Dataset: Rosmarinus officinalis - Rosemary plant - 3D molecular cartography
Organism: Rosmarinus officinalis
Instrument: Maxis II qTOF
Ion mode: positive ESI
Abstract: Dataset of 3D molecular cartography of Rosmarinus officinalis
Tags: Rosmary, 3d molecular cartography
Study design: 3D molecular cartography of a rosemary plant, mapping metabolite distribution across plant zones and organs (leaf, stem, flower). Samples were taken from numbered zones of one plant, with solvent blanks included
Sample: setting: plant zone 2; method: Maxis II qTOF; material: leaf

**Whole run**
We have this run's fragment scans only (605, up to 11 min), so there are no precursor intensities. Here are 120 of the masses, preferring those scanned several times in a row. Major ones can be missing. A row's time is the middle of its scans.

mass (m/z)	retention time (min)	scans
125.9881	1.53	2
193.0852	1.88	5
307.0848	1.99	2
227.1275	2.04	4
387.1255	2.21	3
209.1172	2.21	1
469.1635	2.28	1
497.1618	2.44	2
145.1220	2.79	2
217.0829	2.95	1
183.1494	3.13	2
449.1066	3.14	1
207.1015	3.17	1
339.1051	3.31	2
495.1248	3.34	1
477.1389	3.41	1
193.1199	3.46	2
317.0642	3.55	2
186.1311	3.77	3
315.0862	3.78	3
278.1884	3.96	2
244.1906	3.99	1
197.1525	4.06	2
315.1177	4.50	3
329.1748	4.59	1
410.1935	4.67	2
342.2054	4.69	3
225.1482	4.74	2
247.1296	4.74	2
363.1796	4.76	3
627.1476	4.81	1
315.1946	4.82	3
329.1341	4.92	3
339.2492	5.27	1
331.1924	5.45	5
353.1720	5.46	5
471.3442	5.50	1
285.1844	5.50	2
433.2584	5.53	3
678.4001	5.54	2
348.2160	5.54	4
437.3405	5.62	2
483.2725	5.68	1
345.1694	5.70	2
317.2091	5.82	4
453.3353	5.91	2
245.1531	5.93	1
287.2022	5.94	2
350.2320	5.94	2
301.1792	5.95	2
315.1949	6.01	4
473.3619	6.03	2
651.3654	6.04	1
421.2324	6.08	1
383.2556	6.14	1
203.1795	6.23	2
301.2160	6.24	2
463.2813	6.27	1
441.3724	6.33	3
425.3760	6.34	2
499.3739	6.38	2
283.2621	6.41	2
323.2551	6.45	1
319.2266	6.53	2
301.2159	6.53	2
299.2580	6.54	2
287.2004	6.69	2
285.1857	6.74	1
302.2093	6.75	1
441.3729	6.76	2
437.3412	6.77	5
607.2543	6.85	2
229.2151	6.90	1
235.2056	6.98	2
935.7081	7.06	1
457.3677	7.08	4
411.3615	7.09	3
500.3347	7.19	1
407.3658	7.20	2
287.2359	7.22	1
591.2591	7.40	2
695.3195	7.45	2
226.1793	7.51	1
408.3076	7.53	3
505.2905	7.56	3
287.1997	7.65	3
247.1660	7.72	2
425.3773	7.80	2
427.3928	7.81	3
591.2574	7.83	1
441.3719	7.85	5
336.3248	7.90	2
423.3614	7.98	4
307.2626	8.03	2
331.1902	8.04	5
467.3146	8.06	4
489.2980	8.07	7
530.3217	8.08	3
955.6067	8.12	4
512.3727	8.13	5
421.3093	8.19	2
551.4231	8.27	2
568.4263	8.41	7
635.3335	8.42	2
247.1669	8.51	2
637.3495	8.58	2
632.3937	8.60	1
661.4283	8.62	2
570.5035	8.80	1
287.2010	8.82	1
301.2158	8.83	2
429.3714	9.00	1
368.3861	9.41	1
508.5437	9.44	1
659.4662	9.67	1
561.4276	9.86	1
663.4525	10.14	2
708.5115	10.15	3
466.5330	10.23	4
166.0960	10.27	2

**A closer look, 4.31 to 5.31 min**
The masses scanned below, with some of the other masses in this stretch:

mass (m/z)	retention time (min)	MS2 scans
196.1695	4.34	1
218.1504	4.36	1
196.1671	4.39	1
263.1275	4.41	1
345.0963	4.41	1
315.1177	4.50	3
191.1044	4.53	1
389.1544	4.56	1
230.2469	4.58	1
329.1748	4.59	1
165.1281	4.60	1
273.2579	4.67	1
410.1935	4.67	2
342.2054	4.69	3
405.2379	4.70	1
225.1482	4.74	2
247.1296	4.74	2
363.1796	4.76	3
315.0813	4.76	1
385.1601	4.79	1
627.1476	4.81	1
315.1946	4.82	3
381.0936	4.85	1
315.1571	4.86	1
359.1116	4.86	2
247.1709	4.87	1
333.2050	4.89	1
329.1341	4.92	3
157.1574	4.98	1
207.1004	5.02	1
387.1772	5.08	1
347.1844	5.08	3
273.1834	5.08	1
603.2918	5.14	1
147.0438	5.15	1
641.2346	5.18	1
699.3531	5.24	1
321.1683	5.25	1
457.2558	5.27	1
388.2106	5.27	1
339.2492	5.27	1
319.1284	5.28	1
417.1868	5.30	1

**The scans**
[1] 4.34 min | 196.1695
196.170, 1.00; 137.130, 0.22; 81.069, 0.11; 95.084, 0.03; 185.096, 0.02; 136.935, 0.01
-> Composition C12H22NO+; not identified further. This scan alone may not settle the call.

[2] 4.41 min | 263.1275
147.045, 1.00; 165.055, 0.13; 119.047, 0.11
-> Ion C15H19O4+, likely [M+H]+ of C15H18O4; structure open. (p = 0.88). Class: Cinnamic acids and derivatives.
Possible structures for C15H18O4 [M+H]+ (probability): [2-[(E)-3-ethoxy-3-oxoprop-1-enyl]phenyl] butanoate, CCCC(=O)Oc1ccccc1C=CC(=O)OCC, p=13%; CCOC(=O)C=Cc1ccccc1OC(=O)C(C)C, p=5%; not listed, p=82%
Peak formulas, by exact mass: 147.045 C9H7O2+; 165.055 C9H9O3+

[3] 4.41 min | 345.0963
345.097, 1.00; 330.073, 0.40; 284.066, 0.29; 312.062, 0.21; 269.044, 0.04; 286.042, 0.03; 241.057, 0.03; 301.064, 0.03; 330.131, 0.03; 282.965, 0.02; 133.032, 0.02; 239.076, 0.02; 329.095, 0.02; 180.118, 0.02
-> Ion C18H17O7+, likely [M+H]+ of C18H16O7; structure open. (p = 0.93).
Possible structures for C18H16O7 [M+H]+ (probability): Cirsilineol, COc1cc(-c2cc(=O)c3c(O)c(OC)c(OC)cc3o2)ccc1O, p=50%; Eupatorin, COc1ccc(-c2cc(=O)c3c(O)c(OC)c(OC)cc3o2)cc1O, p=31%; not listed, p=19%
Peak formulas, by exact mass: 269.044 C15H9O5+; 345.097 C18H17O7+ precursor

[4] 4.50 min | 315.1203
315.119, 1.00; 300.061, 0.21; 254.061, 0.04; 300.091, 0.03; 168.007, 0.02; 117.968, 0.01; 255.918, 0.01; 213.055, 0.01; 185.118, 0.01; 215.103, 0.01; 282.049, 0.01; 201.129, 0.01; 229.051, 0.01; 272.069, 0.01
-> Composition C16H20NaO5+; not identified further. This ion alone may not settle the call.

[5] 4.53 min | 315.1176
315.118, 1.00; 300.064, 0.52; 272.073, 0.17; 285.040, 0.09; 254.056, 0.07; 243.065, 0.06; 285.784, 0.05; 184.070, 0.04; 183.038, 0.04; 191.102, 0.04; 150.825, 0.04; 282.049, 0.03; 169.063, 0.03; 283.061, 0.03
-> Tentative composition C16H20NaO5+. This ion alone may not settle the call.

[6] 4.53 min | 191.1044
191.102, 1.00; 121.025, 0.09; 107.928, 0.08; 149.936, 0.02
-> Ion C10H16NaO2+, likely [M+Na]+ of C10H16O2; structure open.

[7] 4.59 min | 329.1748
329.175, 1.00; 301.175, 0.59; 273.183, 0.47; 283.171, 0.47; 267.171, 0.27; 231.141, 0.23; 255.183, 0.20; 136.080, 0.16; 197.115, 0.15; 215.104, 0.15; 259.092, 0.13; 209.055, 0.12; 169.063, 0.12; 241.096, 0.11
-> Ion C20H25O4+, likely [M+H]+ of C20H24O4; structure open.

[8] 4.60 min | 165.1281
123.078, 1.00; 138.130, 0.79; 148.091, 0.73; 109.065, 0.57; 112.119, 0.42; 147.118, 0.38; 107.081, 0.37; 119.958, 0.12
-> Precursor loses H2O to 147.118, C4H8 to 109.065.

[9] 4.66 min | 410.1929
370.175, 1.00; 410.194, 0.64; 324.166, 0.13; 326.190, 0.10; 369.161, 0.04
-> Tentative composition C22H29NNaO5+. This ion alone may not settle the call. (p = 0.72)

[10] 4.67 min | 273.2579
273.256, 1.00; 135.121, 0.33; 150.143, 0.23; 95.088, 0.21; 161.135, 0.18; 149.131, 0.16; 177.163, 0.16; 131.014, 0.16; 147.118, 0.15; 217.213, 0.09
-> Composition C20H33+; not identified further.

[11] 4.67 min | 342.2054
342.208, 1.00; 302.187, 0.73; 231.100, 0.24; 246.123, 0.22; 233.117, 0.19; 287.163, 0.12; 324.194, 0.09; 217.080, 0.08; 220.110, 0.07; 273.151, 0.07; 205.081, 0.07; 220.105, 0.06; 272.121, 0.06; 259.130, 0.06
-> Formula only (level 4): ion C21H28NO3+; adduct uncertain.
Peak formulas, by exact mass: 231.100 C14H15O3+; 233.117 C14H17O3+; 259.130 C16H19O3+; 287.163 C18H23O3+; 324.194 C21H26NO2+; 342.208 C21H28NO3+ precursor

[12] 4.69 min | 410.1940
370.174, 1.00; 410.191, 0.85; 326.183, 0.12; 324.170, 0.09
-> Tentative composition C22H29NNaO5+. This ion alone may not settle the call. (p = 0.76)

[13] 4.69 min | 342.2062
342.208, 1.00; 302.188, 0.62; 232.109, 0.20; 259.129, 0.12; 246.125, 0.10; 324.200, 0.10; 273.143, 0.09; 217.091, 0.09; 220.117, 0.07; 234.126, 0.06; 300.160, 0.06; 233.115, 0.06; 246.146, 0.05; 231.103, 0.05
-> Tentative composition C21H28NO3+. (p = 0.80).
Peak formulas, by exact mass: 231.103 C14H15O3+; 300.160 C18H22NO3+; 342.208 C21H28NO3+ precursor

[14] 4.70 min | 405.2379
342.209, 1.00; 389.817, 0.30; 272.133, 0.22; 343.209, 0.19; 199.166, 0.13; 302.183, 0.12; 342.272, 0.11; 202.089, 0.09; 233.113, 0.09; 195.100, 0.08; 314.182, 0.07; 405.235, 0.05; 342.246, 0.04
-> Tentative composition C22H33N2O5+. This scan alone may not settle the call.

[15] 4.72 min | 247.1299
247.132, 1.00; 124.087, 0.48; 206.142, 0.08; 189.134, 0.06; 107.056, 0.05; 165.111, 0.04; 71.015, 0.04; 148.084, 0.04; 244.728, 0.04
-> Ion C13H20NaO3+, likely [M+Na]+ of C13H20O3; structure open. This ion alone may not settle the call. (p = 0.89)

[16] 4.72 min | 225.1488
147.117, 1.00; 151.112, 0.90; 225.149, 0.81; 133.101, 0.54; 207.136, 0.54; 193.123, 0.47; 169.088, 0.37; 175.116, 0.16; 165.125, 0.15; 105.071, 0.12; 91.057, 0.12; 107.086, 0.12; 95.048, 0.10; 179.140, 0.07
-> Comes out with scan 15, and the two masses fit one molecule, C13H20O3, as [M+Na]+ there and [M+H]+ here. That would make the ion C13H21O3+.
Possible structures for C13H20O3 [M+H]+ (probability): Methyl jasmonate, CCC=CCC1C(=O)CCC1CC(=O)OC, p=41%; not listed, p=59%
Peak formulas, by exact mass: 95.048 C6H7O+; 105.071 C8H9+; 107.086 C8H11+; 133.101 C10H13+; 147.117 C11H15+; 151.112 C10H15O+; 193.123 C12H17O2+; 207.136 C13H19O2+; 225.149 C13H21O3+ precursor

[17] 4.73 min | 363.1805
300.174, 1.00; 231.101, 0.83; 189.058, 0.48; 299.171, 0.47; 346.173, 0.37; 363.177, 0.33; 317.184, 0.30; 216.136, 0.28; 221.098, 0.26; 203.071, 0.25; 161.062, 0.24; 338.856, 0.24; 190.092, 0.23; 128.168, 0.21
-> Composition C20H27O6+; not identified further. This scan alone may not settle the call. Some main peaks are unassigned, so the spectrum may be mixed.

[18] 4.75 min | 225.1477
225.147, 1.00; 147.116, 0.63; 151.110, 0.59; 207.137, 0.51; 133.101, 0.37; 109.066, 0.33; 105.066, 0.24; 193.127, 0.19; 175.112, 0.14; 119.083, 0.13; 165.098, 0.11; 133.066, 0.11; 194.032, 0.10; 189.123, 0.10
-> Appears at about the same time as scan 15, and together they fit one molecule, C13H20O3, as [M+Na]+ there and [M+H]+ here. So this ion is probably C13H21O3+.
Peak formulas, by exact mass: 109.066 C7H9O+; 133.101 C10H13+; 147.116 C11H15+; 151.110 C10H15O+; 175.112 C12H15O+; 207.137 C13H19O2+; 225.147 C13H21O3+ precursor

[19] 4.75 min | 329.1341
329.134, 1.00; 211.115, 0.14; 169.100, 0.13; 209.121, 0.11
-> Composition C17H22NaO5+; not identified further. This ion alone may not settle the call.

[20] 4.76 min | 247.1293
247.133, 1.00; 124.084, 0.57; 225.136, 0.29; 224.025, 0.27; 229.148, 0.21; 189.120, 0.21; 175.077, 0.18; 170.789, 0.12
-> Composition C13H20NaO3+; not identified further. This ion alone may not settle the call. Some main peaks are unassigned, so the spectrum may be mixed.

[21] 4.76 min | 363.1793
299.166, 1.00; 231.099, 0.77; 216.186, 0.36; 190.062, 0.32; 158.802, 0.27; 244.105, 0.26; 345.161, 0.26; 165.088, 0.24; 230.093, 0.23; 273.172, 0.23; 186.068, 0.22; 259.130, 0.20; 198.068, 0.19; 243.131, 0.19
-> Tentative composition C20H27O6+. (p = 0.61).
Peak formulas, by exact mass: 231.099 C14H15O3+; 299.166 C19H23O3+

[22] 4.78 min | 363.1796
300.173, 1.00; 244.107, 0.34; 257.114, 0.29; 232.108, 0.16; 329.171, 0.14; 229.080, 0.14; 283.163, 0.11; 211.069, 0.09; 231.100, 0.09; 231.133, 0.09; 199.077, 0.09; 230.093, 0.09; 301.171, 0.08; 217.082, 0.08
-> Composition C20H27O6+; not identified further. This scan alone may not settle the call. (p = 0.90).
Peak formulas, by exact mass: 231.100 C14H15O3+

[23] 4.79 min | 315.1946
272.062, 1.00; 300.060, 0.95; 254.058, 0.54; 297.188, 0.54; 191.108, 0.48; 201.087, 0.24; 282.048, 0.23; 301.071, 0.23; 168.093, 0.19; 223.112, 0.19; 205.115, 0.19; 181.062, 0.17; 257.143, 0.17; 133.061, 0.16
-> Tentative composition C20H27O3+.

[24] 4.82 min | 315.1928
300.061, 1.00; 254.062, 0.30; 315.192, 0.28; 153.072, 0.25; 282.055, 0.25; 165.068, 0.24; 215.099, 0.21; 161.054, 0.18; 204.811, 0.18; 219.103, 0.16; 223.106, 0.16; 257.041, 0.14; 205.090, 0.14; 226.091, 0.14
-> Composition C20H27O3+; not identified further. This scan alone may not settle the call. Some main peaks are unassigned, so the spectrum may be mixed.

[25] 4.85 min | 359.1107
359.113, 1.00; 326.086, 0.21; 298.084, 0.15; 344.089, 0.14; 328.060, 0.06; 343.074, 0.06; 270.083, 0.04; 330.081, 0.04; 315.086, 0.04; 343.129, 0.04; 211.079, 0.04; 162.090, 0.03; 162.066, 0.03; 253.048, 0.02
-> Ion C19H19O7+, likely [M+H]+ of C19H18O7; structure open.

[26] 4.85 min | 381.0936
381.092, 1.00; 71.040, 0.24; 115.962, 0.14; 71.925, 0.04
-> Comes out with scan 25, and the two masses fit one molecule, C19H18O7, as [M+H]+ there and [M+Na]+ here. So this ion is probably C19H18NaO7+.

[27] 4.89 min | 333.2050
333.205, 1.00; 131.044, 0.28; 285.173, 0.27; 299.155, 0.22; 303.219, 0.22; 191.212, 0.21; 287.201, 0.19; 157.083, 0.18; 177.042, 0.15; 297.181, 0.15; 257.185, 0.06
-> Tentative composition C20H29O4+. This scan alone may not settle the call.

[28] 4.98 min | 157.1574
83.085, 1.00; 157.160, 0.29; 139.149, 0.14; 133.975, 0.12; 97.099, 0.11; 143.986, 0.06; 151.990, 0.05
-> [M+H]+ of C10H20O; best candidate, uncertain: Menthol(-), CC1CCC(C(C)C)C(O)C1. (p = 0.52).
Possible structures (probability): Menthol(-), CC1CCC(C(C)C)C(O)C1 as [M+H]+, p=52%; 2,7-dimethyloctane-2,7-diol, CC(C)(O)CCCCC(C)(C)O as [M+H-H2O]+, p=4%; Carvomenthol, CC(C)C1CCC(C)C(O)C1 as [M+H]+, p=3%; not listed, p=41%
Peak formulas, by exact mass: 83.085 C6H11+; 139.149 C10H19+; 157.160 C10H21O+ precursor

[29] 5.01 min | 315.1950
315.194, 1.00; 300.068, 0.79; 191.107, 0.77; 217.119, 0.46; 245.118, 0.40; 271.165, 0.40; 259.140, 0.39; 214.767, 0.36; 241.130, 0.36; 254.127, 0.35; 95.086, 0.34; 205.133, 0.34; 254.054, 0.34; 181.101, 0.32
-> Tentative composition C20H27O3+. Some main peaks are unassigned, so the spectrum may be mixed.

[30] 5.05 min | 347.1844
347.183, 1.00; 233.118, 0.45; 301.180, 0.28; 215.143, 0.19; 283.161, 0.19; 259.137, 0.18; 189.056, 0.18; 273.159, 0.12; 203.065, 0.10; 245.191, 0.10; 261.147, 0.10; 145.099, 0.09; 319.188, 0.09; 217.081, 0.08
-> Tentative composition C20H27O5+. (p = 0.82).
Peak formulas, by exact mass: 215.143 C15H19O+; 233.118 C14H17O3+; 245.191 C17H25O+; 261.147 C16H21O3+; 301.180 C19H25O3+; 319.188 C19H27O4+; 347.183 C20H27O5+ precursor

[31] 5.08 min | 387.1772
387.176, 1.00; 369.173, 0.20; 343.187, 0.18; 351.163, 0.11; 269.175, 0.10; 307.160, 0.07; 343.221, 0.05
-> Tentative composition C20H28NaO6+.

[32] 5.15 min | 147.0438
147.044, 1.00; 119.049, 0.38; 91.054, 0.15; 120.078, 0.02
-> Composition C9H7O2+; not identified further. (p = 0.97).
Peak formulas, by exact mass: 91.054 C7H7+; 119.049 C8H7O+; 147.044 C9H7O2+ precursor

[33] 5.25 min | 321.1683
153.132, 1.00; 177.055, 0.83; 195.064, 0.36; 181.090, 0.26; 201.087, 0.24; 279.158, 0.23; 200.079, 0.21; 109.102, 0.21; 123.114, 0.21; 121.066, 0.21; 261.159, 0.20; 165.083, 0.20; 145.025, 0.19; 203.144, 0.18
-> Tentative composition C18H25O5+. This scan alone may not settle the call. Some main peaks are unassigned, so the spectrum may be mixed.

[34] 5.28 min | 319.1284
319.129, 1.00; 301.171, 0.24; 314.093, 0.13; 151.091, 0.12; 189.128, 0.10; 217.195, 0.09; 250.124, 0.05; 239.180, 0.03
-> Tentative composition C19H20NaO3+. This ion alone may not settle the call.

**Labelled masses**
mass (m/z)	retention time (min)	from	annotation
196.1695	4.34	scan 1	probably C12H22NO+
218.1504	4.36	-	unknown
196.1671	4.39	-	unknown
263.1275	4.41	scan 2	probably C15H18O4 [M+H]+
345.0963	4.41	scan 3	probably C18H16O7 [M+H]+
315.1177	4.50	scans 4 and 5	probably C16H20NaO5+
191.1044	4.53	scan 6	probably C10H16O2 [M+Na]+
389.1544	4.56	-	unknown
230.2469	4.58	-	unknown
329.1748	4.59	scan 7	probably C20H24O4 [M+H]+
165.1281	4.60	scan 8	unknown
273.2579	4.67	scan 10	probably C20H33+
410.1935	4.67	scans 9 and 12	tentatively C22H29NNaO5+
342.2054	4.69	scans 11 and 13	C21H28NO3+
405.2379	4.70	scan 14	tentatively C22H33N2O5+
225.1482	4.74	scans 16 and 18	probably C13H20O3 [M+H]+
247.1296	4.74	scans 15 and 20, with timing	probably [M+Na]+ of the molecule that gives 225.1482 (C13H20O3)
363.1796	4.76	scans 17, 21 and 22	probably C20H27O6+ (the spectrum may be mixed)
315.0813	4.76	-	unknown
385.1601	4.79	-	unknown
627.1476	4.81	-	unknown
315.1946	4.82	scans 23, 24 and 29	tentatively C20H27O3+
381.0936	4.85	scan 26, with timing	probably [M+Na]+ of the molecule that gives 359.1116 (C19H18O7)
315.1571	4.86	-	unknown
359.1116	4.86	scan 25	probably C19H18O7 [M+H]+
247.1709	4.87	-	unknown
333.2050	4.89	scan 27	tentatively C20H29O4+
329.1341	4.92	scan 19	probably C17H22NaO5+
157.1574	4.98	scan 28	tentatively Menthol(-), C10H20O [M+H]+
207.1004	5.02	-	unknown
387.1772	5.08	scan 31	tentatively C20H28NaO6+
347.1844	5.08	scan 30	tentatively C20H27O5+
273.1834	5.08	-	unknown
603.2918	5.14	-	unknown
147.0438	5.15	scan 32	C9H7O2+
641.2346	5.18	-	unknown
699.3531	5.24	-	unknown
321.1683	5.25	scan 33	tentatively C18H25O5+ (the spectrum may be mixed)
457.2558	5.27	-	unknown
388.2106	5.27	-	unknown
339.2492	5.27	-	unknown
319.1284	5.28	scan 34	tentatively C19H20NaO3+
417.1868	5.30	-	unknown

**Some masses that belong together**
- At 4.74 min, 2 masses probably come from one molecule, C13H20O3: 225.1482 [M+H]+ and 247.1296 [M+Na]+.
- At 4.86 min, 2 masses probably come from one molecule, C19H18O7: 359.1116 [M+H]+ and 381.0936 [M+Na]+.